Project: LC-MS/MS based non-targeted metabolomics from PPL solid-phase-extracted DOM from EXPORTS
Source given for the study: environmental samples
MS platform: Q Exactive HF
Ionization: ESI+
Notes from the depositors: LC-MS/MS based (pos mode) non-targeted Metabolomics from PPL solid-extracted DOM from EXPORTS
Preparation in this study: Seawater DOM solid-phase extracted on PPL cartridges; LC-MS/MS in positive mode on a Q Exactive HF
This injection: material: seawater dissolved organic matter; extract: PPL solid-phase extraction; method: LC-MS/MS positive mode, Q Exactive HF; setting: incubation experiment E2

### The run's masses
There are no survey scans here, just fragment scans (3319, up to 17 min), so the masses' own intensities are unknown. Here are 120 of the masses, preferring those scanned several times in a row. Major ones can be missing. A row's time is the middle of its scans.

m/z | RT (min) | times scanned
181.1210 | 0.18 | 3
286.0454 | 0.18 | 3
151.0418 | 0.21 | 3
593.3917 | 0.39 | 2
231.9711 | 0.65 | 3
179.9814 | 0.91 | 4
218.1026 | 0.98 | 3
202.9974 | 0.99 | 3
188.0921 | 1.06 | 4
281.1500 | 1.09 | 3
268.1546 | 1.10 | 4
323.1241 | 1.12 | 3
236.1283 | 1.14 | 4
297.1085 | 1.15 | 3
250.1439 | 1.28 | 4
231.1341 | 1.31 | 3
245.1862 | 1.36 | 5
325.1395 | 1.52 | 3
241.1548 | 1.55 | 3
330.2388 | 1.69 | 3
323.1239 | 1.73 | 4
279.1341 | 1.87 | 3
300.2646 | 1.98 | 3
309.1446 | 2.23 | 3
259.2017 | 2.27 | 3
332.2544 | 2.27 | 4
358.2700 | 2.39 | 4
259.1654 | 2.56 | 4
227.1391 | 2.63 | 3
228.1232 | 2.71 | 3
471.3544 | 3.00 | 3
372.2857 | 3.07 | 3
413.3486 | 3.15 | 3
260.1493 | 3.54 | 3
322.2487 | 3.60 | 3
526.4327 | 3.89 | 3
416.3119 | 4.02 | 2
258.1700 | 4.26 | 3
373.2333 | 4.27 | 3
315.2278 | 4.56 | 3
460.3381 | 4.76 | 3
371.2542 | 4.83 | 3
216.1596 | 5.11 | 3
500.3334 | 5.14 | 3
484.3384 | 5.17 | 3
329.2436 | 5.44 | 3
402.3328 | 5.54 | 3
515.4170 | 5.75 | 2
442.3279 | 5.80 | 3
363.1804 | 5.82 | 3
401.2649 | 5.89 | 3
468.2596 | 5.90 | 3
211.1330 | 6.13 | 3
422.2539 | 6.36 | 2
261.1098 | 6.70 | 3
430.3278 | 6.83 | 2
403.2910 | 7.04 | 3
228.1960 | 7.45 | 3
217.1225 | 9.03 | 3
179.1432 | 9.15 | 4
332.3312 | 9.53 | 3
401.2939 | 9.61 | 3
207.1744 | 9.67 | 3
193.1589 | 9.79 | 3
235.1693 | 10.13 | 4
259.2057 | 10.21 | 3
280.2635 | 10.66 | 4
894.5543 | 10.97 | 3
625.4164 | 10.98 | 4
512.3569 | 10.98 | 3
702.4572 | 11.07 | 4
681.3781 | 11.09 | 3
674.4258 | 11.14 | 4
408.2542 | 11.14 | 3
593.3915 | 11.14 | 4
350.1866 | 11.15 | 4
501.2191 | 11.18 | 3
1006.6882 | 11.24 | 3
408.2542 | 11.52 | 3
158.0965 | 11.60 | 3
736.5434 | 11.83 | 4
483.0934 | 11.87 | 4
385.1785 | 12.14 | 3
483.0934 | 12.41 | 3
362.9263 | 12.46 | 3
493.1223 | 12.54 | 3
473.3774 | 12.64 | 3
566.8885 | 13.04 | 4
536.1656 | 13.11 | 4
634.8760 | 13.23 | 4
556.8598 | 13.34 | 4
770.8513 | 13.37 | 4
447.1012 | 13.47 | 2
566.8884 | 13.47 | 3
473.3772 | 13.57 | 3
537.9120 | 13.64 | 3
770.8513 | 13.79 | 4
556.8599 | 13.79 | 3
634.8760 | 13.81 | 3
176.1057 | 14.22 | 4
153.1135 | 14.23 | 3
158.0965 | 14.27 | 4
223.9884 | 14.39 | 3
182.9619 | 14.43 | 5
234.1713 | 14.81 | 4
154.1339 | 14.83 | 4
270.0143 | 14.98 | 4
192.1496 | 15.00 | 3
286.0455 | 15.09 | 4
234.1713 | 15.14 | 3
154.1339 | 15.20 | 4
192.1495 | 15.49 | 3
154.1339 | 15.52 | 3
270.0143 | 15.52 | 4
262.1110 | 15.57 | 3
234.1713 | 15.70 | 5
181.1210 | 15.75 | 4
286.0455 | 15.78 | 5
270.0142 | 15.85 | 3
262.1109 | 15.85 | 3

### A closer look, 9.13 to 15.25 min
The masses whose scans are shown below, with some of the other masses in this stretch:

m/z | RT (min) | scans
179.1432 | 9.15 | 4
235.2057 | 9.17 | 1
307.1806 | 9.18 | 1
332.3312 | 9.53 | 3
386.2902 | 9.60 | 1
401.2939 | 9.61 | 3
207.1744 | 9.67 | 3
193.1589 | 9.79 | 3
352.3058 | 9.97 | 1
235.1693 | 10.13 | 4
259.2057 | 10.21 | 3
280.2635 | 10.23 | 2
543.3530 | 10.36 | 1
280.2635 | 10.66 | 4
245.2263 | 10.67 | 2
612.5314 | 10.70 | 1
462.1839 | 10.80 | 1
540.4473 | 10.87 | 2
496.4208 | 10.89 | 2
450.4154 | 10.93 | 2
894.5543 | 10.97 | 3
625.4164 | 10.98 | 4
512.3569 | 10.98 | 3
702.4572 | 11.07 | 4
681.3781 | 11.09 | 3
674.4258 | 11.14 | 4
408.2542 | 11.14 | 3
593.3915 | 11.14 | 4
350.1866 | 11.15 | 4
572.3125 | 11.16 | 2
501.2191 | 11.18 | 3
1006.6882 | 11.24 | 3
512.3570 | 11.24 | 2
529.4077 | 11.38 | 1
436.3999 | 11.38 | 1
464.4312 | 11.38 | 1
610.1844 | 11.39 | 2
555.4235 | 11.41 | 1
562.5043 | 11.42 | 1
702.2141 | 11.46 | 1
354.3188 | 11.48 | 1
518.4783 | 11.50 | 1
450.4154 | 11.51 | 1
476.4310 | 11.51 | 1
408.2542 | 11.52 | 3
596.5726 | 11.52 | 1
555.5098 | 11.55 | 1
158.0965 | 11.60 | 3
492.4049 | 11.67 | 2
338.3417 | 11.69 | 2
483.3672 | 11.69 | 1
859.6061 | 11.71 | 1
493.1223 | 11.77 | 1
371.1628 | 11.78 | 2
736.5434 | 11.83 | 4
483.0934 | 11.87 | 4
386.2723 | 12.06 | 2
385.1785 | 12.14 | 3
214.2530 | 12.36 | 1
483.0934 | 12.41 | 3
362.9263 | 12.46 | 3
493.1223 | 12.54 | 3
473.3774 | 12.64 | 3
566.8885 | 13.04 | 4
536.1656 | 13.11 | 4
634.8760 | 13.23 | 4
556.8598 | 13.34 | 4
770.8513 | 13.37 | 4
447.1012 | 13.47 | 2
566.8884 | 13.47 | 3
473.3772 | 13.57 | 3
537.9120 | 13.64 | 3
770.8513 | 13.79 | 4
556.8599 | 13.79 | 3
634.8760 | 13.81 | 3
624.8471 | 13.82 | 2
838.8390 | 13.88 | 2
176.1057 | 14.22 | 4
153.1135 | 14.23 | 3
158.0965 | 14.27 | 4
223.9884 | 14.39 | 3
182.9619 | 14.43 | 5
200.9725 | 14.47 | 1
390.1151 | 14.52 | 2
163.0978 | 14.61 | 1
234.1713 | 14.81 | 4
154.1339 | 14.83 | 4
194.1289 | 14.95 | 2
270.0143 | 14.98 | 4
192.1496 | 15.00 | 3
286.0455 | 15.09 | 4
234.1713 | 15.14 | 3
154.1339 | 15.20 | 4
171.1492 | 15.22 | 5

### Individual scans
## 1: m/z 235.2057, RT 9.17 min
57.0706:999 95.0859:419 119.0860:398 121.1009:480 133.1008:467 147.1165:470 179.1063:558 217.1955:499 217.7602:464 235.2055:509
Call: The ion is C16H27O+. Estimated probability 0.99.
Annotated peaks: 235.2055 C16H27O+ precursor | 217.1955 C16H25+ (loss of H2O) | 147.1165 C11H15+ (loss of C5H12O) | 133.1008 C10H13+ | 121.1009 C9H13+ | 119.0860 C9H11+ | 95.0859 C7H11+ | 57.0706 C4H9+

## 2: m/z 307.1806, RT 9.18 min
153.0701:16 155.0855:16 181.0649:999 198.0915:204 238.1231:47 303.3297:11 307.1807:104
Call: The ion is C20H23N2O+. Estimated probability 0.98.
Annotated peaks: 307.1807 C20H23N2O+ precursor | 238.1231 C16H16NO+ (loss of C4H7N) | 198.0915 C13H12NO+ | 181.0649 C13H9O+

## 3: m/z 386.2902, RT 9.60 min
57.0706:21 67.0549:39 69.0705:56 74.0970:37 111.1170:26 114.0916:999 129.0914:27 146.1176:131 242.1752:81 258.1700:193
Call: C21H40NO5+; most likely C21H39NO5 as [M+H]+. No structure assigned. Estimated probability 0.87. Class: Fatty Acyls.
Annotated peaks: 258.1700 C13H24NO4+ | 242.1752 C13H24NO3+ | 146.1176 C7H16NO2+ | 114.0916 C6H12NO+ | 69.0705 C5H9+

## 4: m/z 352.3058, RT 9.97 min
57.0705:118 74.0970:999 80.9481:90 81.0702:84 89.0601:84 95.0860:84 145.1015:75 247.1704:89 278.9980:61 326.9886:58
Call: The ion is C18H42NO5+. A better scan would help confirm this. Estimated probability 0.97.
Annotated peaks: 145.1015 C11H13+ | 95.0860 C7H11+ | 81.0702 C6H9+ | 57.0705 C4H9+

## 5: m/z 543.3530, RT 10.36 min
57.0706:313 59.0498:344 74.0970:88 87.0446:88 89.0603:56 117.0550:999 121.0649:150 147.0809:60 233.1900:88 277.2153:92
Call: Tentatively CCCCCCCCc1ccc(OCCOCCOCCOCCOCCOCCOCC(=O)OC)cc1 or a related isomer (C29H50O9, [M+H]+). Estimated probability 0.52.
Structure candidates for C29H50O9 [M+H]+, most likely first: 18% CCCCCCCCc1ccc(OCCOCCOCCOCCOCCOCCOCC(=O)OC)cc1 | 82% not listed
Annotated peaks: 233.1900 C16H25O+ | 147.0809 C10H11O+ | 121.0649 C8H9O+ | 117.0550 C5H9O3+ | 89.0603 C4H9O2+ | 87.0446 C4H7O2+ | 59.0498 C3H7O+ | 57.0706 C4H9+

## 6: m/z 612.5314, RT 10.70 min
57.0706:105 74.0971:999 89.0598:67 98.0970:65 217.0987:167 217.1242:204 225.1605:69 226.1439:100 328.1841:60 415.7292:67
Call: Low-mass fragments fit 98.0970 C6H12N+, 89.0598 C4H9O2+, 74.0971 C4H12N+. Candidate ion formulas, none certain: C35H70N3O5+, score 0.08.

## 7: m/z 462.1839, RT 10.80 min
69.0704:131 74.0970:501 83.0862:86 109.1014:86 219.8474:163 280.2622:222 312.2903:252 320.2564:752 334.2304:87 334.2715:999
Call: Low-mass fragments fit 109.1014 C8H13+, 83.0862 C6H11+, 74.0970 C4H12N+, 69.0704 C5H9+.

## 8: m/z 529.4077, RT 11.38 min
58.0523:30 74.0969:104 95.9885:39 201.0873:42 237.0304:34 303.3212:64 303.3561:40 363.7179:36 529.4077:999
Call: The ion is C28H58NaO7+. This ion alone may not settle the call.

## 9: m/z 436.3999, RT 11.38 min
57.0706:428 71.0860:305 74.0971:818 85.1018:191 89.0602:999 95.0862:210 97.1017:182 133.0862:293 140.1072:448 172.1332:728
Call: Best ion formula, uncertain: C24H54NO5+. Estimated probability 0.81.
Annotated peaks: 172.1332 C9H18NO2+ | 97.1017 C7H13+ | 95.0862 C7H11+ | 85.1018 C6H13+ | 71.0860 C5H11+ | 57.0706 C4H9+

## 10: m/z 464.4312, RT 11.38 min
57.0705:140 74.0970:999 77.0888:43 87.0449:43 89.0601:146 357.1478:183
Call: Low-mass fragments fit 89.0601 C4H9O2+, 74.0970 C4H12N+, 57.0705 C4H9+.

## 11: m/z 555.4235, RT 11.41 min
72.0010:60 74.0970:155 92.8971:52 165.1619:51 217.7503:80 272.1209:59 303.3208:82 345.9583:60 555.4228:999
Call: The ion is C30H60NaO7+. This ion alone may not settle the call.

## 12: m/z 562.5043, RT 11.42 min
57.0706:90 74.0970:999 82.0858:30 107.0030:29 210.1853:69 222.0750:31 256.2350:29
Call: Candidate ion formulas, none certain: C32H68NO6+, score 0.58. Assuming C32H68NO6+: fragments: 210.1853 C13H24NO+, 57.0706 C4H9+.

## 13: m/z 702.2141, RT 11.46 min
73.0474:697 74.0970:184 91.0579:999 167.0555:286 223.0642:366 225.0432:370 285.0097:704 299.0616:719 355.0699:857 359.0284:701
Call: Likely siloxane background ion. Estimated probability 0.95.

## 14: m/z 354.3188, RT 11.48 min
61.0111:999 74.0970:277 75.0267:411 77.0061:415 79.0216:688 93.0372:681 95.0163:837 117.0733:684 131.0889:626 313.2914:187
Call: Low-mass fragments fit 74.0970 C4H12N+.

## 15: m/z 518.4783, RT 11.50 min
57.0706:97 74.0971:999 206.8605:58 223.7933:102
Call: Best ion formula, uncertain: C30H64NO5+. Estimated probability 0.51.
Annotated peaks: 74.0971 C4H12N+ | 57.0706 C4H9+

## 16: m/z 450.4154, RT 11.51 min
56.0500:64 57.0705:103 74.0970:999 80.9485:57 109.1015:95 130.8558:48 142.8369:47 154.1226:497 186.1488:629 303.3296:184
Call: Low-mass fragments fit 109.1015 C8H13+, 74.0970 C4H12N+, 57.0705 C4H9+, 56.0500 C3H6N+.

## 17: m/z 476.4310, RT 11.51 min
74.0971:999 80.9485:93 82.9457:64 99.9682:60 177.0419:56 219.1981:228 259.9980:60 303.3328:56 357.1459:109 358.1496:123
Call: Low-mass fragments fit 74.0971 C4H12N+. Candidate ion formulas, none certain: C27H58NO5+, score 0.26.

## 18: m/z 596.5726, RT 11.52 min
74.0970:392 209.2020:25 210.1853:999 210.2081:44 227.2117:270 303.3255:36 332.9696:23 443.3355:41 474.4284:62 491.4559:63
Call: Low-mass fragments fit 74.0970 C4H12N+. Candidate ion formulas, none certain: C36H74N3O3+, score 0.15.

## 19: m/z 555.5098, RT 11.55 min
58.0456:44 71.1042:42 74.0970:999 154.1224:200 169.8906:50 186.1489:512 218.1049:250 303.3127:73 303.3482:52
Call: Candidate ion formulas, none certain: C33H67N2O4+, score 0.63. The first would be C33H66N2O4 as [M+H]+. Assuming C33H67N2O4+: assigned ions: 186.1489 C10H20NO2+, 154.1224 C9H16NO+, 74.0970 C4H12N+.

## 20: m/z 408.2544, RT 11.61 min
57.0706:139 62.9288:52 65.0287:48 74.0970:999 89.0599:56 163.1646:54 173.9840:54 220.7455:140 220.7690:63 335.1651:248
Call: Low-mass fragments fit 89.0599 C4H9O2+, 74.0970 C4H12N+. Candidate ion formulas, none certain: C26H34NO3+, score 0.27.

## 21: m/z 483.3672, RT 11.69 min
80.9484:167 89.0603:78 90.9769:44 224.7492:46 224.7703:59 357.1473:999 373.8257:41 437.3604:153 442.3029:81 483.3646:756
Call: Best ion formula, uncertain: C26H52NaO6+. Much of the strong signal is not assigned to this ion.

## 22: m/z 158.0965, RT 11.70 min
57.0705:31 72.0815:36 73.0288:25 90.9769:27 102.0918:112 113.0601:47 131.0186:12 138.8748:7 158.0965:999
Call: Best ion formula, uncertain: C11H12N+. Possibly formed in the source.

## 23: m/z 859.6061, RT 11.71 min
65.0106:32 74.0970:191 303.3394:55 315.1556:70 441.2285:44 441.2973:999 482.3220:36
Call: The ion is C52H84NaO8+.

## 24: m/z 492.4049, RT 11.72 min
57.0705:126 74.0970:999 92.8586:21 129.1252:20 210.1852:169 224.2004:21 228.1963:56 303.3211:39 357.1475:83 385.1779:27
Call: Best ion formula, uncertain: C30H54NO4+. A better scan would help confirm this. Estimated probability 0.72.
Annotated peaks: 228.1963 C13H26NO2+ | 210.1852 C13H24NO+ | 57.0705 C4H9+

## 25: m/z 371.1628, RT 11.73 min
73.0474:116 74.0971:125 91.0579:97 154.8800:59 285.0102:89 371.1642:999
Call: Likely siloxane background ion. A better scan would help confirm this. Estimated probability 0.93.

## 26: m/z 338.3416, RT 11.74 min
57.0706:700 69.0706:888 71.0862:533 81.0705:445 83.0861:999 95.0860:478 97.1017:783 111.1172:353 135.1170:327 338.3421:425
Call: C22H44NO+; most likely C22H43NO as [M+H]+. No structure assigned. Estimated probability 0.94. Class: Fatty Acyls.
Annotated peaks: 338.3421 C22H44NO+ precursor | 135.1170 C10H15+ | 111.1172 C8H15+ | 97.1017 C7H13+ | 95.0860 C7H11+ | 83.0861 C6H11+ | 81.0705 C6H9+ | 71.0862 C5H11+ | 69.0706 C5H9+ | 57.0706 C4H9+

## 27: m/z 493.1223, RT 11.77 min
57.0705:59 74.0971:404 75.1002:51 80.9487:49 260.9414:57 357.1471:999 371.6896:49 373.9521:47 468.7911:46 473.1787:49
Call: Low-mass fragments fit 74.0971 C4H12N+, 57.0705 C4H9+.

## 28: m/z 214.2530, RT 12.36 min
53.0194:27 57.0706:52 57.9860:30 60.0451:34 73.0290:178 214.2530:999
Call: The ion is C14H32N+.

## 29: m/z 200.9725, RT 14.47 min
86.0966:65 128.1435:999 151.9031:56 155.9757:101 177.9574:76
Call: Unassigned.

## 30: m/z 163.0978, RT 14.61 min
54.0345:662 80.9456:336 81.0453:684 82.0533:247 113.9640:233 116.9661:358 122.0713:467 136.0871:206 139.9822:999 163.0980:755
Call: Best ion formula, uncertain: C8H11N4+. This spectrum alone may not be enough to confirm it.

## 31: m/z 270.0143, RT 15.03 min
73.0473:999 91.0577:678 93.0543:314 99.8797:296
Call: Likely siloxane background ion. Estimated probability 0.95.

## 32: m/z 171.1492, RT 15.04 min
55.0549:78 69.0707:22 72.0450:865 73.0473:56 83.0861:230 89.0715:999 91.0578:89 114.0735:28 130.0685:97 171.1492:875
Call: C9H19N2O+; most likely C9H18N2O as [M+H]+. No structure assigned. Estimated probability 0.89.
Structure candidates for C9H18N2O [M+H]+, most likely first: 14% 3-Cyclohexyl-1,1-dimethylurea, CN(C)C(=O)NC1CCCCC1 | 86% not listed
Annotated peaks: 171.1492 C9H19N2O+ precursor | 89.0715 C3H9N2O+ (loss of C6H10) | 83.0861 C6H11+ (loss of C3H8N2O) | 72.0450 C3H6NO+ (loss of C6H13N) | 55.0549 C4H7+

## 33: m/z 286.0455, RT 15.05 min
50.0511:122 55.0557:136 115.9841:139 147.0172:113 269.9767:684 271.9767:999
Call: Likely inorganic or metal-containing ion. A better scan would help confirm this. Estimated probability 0.78.

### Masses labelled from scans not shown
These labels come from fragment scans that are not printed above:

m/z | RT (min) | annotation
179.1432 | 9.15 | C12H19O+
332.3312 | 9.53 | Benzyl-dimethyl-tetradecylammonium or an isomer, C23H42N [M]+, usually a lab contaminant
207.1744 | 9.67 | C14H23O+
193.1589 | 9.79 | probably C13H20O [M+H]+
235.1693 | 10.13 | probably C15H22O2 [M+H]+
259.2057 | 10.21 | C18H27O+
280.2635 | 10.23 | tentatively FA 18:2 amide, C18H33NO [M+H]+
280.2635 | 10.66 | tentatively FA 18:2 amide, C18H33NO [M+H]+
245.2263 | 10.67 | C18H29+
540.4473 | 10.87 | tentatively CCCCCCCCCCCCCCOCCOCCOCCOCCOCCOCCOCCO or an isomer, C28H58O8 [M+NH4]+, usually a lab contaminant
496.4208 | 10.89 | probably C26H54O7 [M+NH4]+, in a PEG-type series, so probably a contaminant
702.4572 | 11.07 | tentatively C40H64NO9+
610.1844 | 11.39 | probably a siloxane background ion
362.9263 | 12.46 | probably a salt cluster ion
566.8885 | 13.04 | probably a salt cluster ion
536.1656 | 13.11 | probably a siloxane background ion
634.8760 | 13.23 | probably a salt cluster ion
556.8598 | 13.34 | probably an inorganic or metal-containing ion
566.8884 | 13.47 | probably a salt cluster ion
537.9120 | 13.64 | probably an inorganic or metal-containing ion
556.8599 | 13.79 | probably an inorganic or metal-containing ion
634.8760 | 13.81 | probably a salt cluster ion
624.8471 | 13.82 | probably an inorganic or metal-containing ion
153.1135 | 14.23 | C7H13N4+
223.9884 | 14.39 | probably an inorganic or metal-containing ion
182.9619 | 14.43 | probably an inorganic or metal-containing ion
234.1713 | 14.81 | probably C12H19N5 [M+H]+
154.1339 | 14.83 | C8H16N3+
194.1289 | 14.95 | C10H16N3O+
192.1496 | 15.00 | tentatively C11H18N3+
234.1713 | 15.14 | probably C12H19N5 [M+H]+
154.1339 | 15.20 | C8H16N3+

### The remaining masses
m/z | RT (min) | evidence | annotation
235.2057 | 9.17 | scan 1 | C16H27O+
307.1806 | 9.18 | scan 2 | C20H23N2O+
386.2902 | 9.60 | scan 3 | probably C21H39NO5 [M+H]+
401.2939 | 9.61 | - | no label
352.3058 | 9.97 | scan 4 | probably C18H42NO5+
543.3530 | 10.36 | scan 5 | tentatively CCCCCCCCc1ccc(OCCOCCOCCOCCOCCOCCOCC(=O)OC)cc1 or an isomer, C29H50O9 [M+H]+, usually a lab contaminant
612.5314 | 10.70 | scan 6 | no label
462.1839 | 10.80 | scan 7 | no label
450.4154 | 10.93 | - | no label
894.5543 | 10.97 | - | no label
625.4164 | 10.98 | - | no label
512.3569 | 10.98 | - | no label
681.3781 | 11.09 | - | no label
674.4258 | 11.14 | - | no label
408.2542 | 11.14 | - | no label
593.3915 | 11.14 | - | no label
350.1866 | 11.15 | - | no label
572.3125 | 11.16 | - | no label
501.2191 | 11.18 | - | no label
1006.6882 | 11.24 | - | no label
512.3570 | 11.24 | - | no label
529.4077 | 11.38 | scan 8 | probably C28H58NaO7+
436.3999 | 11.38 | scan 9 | tentatively C24H54NO5+
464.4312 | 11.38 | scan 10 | no label
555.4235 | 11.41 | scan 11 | probably C30H60NaO7+
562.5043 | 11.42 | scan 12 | no label
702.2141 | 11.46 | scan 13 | probably a siloxane background ion
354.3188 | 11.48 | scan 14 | no label
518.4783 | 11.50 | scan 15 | tentatively C30H64NO5+
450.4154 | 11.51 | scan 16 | no label
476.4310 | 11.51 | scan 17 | no label
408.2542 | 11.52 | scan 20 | no label
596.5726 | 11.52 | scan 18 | no label
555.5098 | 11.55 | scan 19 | no label
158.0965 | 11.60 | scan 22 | tentatively C11H12N+
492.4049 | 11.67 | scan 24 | tentatively C30H54NO4+
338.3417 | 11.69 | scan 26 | probably C22H43NO [M+H]+
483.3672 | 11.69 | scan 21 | tentatively C26H52NaO6+ (the spectrum may be mixed)
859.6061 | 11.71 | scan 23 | probably C52H84NaO8+
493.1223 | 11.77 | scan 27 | no label
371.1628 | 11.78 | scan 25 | probably a siloxane background ion
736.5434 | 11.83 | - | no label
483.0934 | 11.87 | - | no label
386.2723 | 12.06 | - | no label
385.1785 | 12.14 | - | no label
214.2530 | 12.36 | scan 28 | probably C14H32N+
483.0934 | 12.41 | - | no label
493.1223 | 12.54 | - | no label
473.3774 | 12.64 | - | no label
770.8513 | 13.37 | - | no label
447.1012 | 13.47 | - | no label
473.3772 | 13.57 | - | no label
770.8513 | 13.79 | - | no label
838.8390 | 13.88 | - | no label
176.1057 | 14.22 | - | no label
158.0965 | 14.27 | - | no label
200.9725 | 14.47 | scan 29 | no label
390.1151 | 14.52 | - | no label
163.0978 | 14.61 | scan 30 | tentatively C8H11N4+
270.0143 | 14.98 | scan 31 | probably a siloxane background ion
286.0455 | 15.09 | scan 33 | probably an inorganic or metal-containing ion
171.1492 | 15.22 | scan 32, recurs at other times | probably C9H18N2O [M+H]+ (perhaps background, or a peak's tail)